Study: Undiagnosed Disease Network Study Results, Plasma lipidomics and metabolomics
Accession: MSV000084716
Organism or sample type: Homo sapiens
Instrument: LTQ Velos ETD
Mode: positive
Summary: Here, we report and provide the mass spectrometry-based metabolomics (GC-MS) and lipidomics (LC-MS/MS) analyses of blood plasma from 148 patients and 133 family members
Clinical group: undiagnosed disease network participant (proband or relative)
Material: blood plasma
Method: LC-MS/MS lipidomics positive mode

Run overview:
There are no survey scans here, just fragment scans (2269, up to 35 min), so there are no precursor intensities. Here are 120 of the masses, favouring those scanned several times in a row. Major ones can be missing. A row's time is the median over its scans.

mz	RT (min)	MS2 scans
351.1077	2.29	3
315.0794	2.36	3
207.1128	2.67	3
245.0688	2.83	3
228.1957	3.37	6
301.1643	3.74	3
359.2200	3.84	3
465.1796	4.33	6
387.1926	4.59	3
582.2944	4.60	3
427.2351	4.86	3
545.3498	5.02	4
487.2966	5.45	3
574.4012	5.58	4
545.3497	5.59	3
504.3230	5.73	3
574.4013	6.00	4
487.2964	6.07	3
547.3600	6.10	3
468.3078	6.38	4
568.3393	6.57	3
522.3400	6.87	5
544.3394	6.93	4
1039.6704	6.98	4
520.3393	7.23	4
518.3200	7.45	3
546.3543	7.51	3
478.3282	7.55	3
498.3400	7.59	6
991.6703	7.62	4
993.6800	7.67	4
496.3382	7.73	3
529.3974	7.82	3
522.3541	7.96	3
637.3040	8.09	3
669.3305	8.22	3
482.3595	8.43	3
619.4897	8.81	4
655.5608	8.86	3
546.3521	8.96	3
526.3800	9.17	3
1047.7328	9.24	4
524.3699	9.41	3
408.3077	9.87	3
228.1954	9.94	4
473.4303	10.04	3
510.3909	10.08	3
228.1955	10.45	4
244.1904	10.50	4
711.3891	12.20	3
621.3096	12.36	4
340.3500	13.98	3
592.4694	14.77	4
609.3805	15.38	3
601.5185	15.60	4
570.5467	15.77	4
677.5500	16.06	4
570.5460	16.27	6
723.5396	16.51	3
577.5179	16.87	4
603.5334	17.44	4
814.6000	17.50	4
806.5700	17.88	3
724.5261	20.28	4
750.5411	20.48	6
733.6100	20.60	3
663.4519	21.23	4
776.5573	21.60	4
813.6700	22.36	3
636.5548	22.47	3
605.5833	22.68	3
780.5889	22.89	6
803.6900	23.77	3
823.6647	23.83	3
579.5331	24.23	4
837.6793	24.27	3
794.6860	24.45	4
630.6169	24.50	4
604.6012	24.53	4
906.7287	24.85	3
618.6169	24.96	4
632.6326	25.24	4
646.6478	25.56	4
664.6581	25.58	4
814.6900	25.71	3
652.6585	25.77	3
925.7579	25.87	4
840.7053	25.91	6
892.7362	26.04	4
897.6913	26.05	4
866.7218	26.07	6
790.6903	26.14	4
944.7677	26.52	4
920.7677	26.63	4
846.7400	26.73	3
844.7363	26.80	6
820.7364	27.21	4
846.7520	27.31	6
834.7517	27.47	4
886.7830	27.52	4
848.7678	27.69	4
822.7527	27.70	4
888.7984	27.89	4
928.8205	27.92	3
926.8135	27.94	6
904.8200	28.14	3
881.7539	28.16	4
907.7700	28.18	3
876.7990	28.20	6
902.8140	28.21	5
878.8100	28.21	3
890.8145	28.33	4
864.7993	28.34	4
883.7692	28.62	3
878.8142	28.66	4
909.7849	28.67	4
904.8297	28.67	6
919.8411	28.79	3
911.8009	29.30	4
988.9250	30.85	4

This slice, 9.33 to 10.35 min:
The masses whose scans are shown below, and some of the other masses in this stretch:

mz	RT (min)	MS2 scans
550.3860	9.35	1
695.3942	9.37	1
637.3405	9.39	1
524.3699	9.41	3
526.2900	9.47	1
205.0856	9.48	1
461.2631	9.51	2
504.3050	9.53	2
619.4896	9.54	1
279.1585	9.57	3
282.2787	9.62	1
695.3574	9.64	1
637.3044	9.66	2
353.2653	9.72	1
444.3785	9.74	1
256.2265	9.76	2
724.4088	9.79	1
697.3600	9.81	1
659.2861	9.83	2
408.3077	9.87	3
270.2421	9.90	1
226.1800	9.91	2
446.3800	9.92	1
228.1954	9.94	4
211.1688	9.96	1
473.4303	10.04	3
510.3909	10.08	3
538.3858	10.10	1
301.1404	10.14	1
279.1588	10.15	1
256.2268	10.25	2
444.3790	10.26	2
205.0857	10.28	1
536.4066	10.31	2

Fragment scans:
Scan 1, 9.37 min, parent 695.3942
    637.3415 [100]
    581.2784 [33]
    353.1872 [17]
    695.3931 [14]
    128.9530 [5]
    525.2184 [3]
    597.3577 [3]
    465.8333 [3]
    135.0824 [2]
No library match. Candidate ion formulas, none certain: C32H59N2O14+, score 0.45.

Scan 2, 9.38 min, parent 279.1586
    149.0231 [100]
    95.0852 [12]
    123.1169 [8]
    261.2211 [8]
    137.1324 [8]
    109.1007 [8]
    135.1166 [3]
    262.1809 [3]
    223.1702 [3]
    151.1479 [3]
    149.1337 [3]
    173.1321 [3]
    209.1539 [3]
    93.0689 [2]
C16H23O4+; most likely C16H22O4 as [M+H]+. No structure assigned. Confidence 0.99. Likely class: Benzene and substituted derivatives.
Peak formulas, by exact mass:
95.0852: C7H11+
109.1007: C8H13+
123.1169: C9H15+
137.1324: C10H17+
149.0231: C8H5O3+

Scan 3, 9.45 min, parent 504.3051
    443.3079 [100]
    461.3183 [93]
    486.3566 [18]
Ion formula probably C23H48NNaO7P+. This scan alone may not settle the call. Some main peaks are unassigned, so the spectrum may be mixed.

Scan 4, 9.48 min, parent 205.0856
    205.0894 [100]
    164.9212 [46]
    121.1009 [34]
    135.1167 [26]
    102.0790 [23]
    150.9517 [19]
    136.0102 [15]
Composition C12H13O3+; not identified further. This scan alone may not settle the call.

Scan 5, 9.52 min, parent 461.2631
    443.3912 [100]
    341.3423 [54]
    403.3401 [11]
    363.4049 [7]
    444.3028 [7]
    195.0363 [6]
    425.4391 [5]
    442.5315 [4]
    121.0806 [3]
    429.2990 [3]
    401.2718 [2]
Composition C21H43NaO7P+; not identified further. This scan alone may not settle the call. Some main peaks are unassigned, so the spectrum may be mixed.

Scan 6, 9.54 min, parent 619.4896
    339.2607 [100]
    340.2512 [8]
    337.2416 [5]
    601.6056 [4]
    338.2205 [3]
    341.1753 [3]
Ion formula probably C36H68NaO6+. This scan alone may not settle the call.

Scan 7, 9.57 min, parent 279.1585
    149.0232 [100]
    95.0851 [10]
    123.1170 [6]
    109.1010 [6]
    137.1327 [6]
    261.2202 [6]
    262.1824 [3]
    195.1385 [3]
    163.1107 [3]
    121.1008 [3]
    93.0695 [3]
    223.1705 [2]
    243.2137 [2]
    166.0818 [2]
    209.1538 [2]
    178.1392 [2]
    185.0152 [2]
Tentatively Dibutyl phthalate, CCCCOC(=O)c1ccccc1C(=O)OCCCC or a related isomer (C16H22O4, [M+H]+). Confidence 0.50. Likely class: Benzene and substituted derivatives.
Peak formulas, by exact mass:
95.0851: C7H11+
109.1010: C8H13+
123.1170: C9H15+
137.1327: C10H17+
149.0232: C8H5O3+

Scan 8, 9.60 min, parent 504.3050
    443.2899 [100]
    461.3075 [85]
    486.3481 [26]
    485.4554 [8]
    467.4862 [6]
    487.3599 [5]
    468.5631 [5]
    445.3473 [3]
Composition C23H48NNaO7P+; not identified further. This scan alone may not settle the call.

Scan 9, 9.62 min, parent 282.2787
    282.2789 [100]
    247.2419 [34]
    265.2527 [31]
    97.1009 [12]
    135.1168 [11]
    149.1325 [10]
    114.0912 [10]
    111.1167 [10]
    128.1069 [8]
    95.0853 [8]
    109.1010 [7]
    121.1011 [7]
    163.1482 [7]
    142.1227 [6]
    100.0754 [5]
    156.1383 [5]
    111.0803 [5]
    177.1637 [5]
A weak lead: FA 18:1 amide, C18H35NO, [M+H]+. Confidence 0.50.
Peak formulas, by exact mass:
95.0853: C7H11+
97.1009: C7H13+
100.0754: C5H10NO+
109.1010: C8H13+
111.0803: C7H11O+
111.1167: C8H15+
114.0912: C6H12NO+
121.1011: C9H13+
128.1069: C7H14NO+
135.1168: C10H15+
142.1227: C8H16NO+
149.1325: C11H17+
156.1383: C9H18NO+
247.2419: C18H31+
265.2527: C18H33O+
282.2789: C18H36NO+ (precursor)

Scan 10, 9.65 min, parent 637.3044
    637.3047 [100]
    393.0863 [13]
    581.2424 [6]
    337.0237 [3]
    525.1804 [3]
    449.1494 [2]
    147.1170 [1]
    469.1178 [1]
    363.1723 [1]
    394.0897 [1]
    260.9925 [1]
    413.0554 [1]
[M+H]+ of C33H50O8P2; best candidate, uncertain: CC(C)(C)c1ccc(OP2(=O)OCC3(CO2)COP(=O)(Oc2ccc(C(C)(C)C)cc2C(C)(C)C)OC3)c(C(C)(C)C)c1. This scan alone may not settle the call. Confidence 0.56.
Structure candidates for C33H50O8P2 [M+H]+, most likely first:
CC(C)(C)c1ccc(OP2(=O)OCC3(CO2)COP(=O)(Oc2ccc(C(C)(C)C)cc2C(C)(C)C)OC3)c(C(C)(C)C)c1 56%
something else 44%
Peak formulas, by exact mass:
147.1170: C11H15+
260.9925: C5H11O8P2+
337.0237: C11H15O8P2+
363.1723: C20H28O4P+
393.0863: C15H23O8P2+
413.0554: C17H19O8P2+
449.1494: C19H31O8P2+
469.1178: C21H27O8P2+
525.1804: C25H35O8P2+
581.2424: C29H43O8P2+
637.3047: C33H51O8P2+ (precursor)

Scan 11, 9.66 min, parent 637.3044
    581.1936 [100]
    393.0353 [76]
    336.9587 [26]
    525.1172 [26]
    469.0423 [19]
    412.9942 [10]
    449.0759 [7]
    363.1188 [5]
Ion formula probably C33H51O8P2+. This scan alone may not settle the call.

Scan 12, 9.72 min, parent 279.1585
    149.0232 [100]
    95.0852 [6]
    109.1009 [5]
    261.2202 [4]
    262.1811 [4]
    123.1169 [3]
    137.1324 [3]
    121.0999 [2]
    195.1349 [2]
Tentatively Dibutyl phthalate, CCCCOC(=O)c1ccccc1C(=O)OCCCC or a related isomer (C16H22O4, [M+H]+). Confidence 0.51. Likely class: Benzene and substituted derivatives.
Peak formulas, by exact mass:
95.0852: C7H11+
109.1009: C8H13+
149.0232: C8H5O3+

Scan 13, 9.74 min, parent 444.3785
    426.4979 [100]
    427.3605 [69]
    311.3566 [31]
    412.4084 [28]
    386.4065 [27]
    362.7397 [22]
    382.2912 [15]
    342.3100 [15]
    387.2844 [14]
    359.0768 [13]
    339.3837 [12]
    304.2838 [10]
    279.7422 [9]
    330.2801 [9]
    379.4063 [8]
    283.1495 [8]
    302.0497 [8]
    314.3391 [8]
Reads as siloxane background ion. This scan alone may not settle the call. Confidence 0.93.

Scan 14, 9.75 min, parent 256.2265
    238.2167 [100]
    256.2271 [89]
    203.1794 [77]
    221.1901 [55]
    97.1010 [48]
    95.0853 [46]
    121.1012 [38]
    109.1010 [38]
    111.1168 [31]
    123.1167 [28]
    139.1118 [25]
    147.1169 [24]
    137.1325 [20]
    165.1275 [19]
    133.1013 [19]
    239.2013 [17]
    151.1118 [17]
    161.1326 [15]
Composition C15H30NO2+; not identified further. Confidence 0.99.
Peak formulas, by exact mass:
95.0853: C7H11+
97.1010: C7H13+
109.1010: C8H13+
111.1168: C8H15+
121.1012: C9H13+
123.1167: C9H15+
133.1013: C10H13+
137.1325: C10H17+
139.1118: C9H15O+
161.1326: C12H17+
203.1794: C15H23+
221.1901: C15H25O+
238.2167: C15H28NO+
239.2013: C15H27O2+
256.2271: C15H30NO2+ (precursor)

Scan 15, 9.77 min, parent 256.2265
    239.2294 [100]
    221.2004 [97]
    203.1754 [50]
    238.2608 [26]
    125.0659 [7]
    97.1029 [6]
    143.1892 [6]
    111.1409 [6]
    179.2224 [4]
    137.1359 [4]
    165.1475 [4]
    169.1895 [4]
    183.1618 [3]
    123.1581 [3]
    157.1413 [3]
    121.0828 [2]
Ion formula probably C15H30NO2+. Some main peaks are unassigned, so the spectrum may be mixed.

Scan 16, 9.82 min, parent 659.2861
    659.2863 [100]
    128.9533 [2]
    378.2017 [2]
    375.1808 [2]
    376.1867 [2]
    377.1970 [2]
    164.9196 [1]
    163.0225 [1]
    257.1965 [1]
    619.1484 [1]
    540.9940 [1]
Ion formula probably C33H50NaO8P2+. Another ion of the same compound would help confirm this.

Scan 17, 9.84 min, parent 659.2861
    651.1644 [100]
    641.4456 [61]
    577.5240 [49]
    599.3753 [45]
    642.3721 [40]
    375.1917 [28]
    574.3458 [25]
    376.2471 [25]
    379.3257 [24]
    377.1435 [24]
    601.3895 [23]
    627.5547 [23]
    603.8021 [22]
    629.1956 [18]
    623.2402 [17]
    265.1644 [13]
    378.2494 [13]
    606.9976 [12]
Ion formula probably C33H50NaO8P2+. Another ion of the same compound would help confirm this.

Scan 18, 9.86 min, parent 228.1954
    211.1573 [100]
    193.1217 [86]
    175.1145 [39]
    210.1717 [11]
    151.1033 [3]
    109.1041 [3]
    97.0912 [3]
Ion formula probably C13H26NO2+. This scan alone may not settle the call. Some main peaks are unassigned, so the spectrum may be mixed.

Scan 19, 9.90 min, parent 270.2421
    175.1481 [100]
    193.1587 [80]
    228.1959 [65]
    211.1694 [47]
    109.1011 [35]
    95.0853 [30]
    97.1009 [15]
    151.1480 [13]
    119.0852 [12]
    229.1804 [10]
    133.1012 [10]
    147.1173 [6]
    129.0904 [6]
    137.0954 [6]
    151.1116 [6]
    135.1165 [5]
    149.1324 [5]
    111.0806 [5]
Composition C16H32NO2+; not identified further. Confidence 0.99.
Peak formulas, by exact mass:
95.0853: C7H11+
97.1009: C7H13+
109.1011: C8H13+
111.0806: C7H11O+
119.0852: C9H11+
129.0904: C7H13O2+
133.1012: C10H13+
135.1165: C10H15+
137.0954: C9H13O+
147.1173: C11H15+
151.1480: C11H19+
175.1481: C13H19+
193.1587: C13H21O+
211.1694: C13H23O2+
228.1959: C13H26NO2+

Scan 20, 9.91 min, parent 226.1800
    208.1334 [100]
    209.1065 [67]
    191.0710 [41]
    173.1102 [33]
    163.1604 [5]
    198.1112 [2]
Composition C13H24NO2+; not identified further. This scan alone may not settle the call. Some main peaks are unassigned, so the spectrum may be mixed.

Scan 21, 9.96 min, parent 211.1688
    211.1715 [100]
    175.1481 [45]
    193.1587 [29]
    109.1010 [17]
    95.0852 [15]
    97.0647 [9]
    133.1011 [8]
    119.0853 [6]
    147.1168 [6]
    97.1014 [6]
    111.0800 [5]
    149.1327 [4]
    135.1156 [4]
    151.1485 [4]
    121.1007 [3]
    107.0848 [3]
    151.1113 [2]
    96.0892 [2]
Composition C13H23O2+; not identified further. Confidence 1.00.
Peak formulas, by exact mass:
95.0852: C7H11+
97.0647: C6H9O+
97.1014: C7H13+
107.0848: C8H11+
109.1010: C8H13+
111.0800: C7H11O+
121.1007: C9H13+
133.1011: C10H13+
147.1168: C11H15+
149.1327: C11H17+
151.1113: C10H15O+
151.1485: C11H19+
175.1481: C13H19+
193.1587: C13H21O+
211.1715: C13H23O2+ (precursor)

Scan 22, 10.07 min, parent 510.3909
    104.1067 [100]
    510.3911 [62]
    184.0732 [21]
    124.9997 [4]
Probably LPC O-18:0, C26H56NO6P, as [M+H]+. Confidence 0.75.
Peak formulas, by exact mass:
104.1067: C5H14NO+
184.0732: C5H15NO4P+
510.3911: C26H57NO6P+ (precursor)

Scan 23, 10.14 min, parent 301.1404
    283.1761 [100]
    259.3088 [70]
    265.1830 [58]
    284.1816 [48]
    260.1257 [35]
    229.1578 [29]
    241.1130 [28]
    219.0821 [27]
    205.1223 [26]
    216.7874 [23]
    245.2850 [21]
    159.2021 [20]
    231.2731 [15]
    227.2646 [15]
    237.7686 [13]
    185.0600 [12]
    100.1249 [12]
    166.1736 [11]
Ion formula probably C16H22NaO4+. This scan alone may not settle the call. Some main peaks are unassigned, so the spectrum may be mixed.

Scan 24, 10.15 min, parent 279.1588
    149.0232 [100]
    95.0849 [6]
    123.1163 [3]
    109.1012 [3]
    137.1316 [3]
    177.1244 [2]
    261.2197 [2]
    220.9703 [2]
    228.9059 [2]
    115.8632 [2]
Tentatively Dibutyl phthalate, CCCCOC(=O)c1ccccc1C(=O)OCCCC or a related isomer (C16H22O4, [M+H]+). Confidence 0.51.
Peak formulas, by exact mass:
95.0849: C7H11+
149.0232: C8H5O3+

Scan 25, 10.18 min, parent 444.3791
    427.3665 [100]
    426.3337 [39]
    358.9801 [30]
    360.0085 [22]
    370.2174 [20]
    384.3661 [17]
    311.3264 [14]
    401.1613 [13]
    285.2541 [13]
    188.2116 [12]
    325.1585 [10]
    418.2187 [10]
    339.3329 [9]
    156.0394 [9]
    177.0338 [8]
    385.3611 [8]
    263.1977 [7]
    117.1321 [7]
Reads as siloxane background ion. This scan alone may not settle the call. Confidence 0.93.

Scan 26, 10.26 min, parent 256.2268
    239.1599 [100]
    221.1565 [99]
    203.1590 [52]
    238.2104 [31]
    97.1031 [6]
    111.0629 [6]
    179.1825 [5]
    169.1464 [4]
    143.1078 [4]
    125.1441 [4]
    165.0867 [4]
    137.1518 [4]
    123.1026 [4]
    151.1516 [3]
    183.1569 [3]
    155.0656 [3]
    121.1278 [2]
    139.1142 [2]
Composition C15H30NO2+; not identified further. This scan alone may not settle the call. Some main peaks are unassigned, so the spectrum may be mixed.

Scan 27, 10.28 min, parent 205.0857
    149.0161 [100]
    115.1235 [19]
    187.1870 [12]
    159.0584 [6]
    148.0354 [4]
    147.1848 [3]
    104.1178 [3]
Ion formula probably C12H13O3+. This scan alone may not settle the call. Some main peaks are unassigned, so the spectrum may be mixed.

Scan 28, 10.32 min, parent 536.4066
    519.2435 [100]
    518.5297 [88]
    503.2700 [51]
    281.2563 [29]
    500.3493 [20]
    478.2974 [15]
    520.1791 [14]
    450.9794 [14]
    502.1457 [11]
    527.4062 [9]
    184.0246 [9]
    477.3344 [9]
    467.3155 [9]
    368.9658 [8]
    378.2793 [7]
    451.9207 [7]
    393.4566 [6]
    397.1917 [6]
Composition C28H59NO6P+; not identified further. This scan alone may not settle the call. Some main peaks are unassigned, so the spectrum may be mixed.

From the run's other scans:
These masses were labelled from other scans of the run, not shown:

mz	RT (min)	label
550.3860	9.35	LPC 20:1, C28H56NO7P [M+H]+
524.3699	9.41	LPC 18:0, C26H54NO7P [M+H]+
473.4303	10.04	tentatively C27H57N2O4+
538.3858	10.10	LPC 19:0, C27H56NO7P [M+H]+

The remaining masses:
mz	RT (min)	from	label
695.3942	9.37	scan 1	unknown
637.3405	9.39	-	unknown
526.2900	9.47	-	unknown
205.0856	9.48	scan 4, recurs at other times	probably C12H13O3+ (perhaps background, or a peak's tail)
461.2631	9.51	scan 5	probably C21H43NaO7P+ (the spectrum may be mixed)
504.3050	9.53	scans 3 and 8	tentatively C23H48NNaO7P+ (the spectrum may be mixed)
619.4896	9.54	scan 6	tentatively C36H68NaO6+
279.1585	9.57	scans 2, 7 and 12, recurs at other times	tentatively Dibutyl phthalate or an isomer, C16H22O4 [M+H]+, usually a lab contaminant (perhaps background, or a peak's tail)
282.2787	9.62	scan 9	tentatively FA 18:1 amide, C18H35NO [M+H]+, usually a lab contaminant
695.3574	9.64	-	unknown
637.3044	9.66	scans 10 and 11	tentatively CC(C)(C)c1ccc(OP2(=O)OCC3(CO2)COP(=O)(Oc2ccc(C(C)(C)C)cc2C(C)(C)C)OC3)c(C(C)(C)C)c1, C33H50O8P2 [M+H]+, usually a lab contaminant
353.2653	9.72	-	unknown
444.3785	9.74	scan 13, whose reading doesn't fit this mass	unknown
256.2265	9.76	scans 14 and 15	C15H30NO2+
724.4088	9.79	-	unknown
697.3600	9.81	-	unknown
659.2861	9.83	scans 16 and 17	tentatively C33H50NaO8P2+
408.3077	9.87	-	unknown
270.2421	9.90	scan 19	C16H32NO2+
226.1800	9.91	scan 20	probably C13H24NO2+ (the spectrum may be mixed)
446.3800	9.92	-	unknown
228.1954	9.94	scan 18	tentatively C13H26NO2+ (the spectrum may be mixed)
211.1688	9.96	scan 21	C13H23O2+
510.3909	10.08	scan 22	likely LPC O-18:0, C26H56NO6P [M+H]+
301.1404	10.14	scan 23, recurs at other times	tentatively C16H22NaO4+ (the spectrum may be mixed) (perhaps background, or a peak's tail)
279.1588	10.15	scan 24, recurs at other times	tentatively Dibutyl phthalate or an isomer, C16H22O4 [M+H]+, usually a lab contaminant (perhaps background, or a peak's tail)
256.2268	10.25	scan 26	probably C15H30NO2+ (the spectrum may be mixed)
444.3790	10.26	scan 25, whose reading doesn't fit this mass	unknown
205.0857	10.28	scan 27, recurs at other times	tentatively C12H13O3+ (the spectrum may be mixed) (perhaps background, or a peak's tail)
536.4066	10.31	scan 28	probably C28H59NO6P+ (the spectrum may be mixed)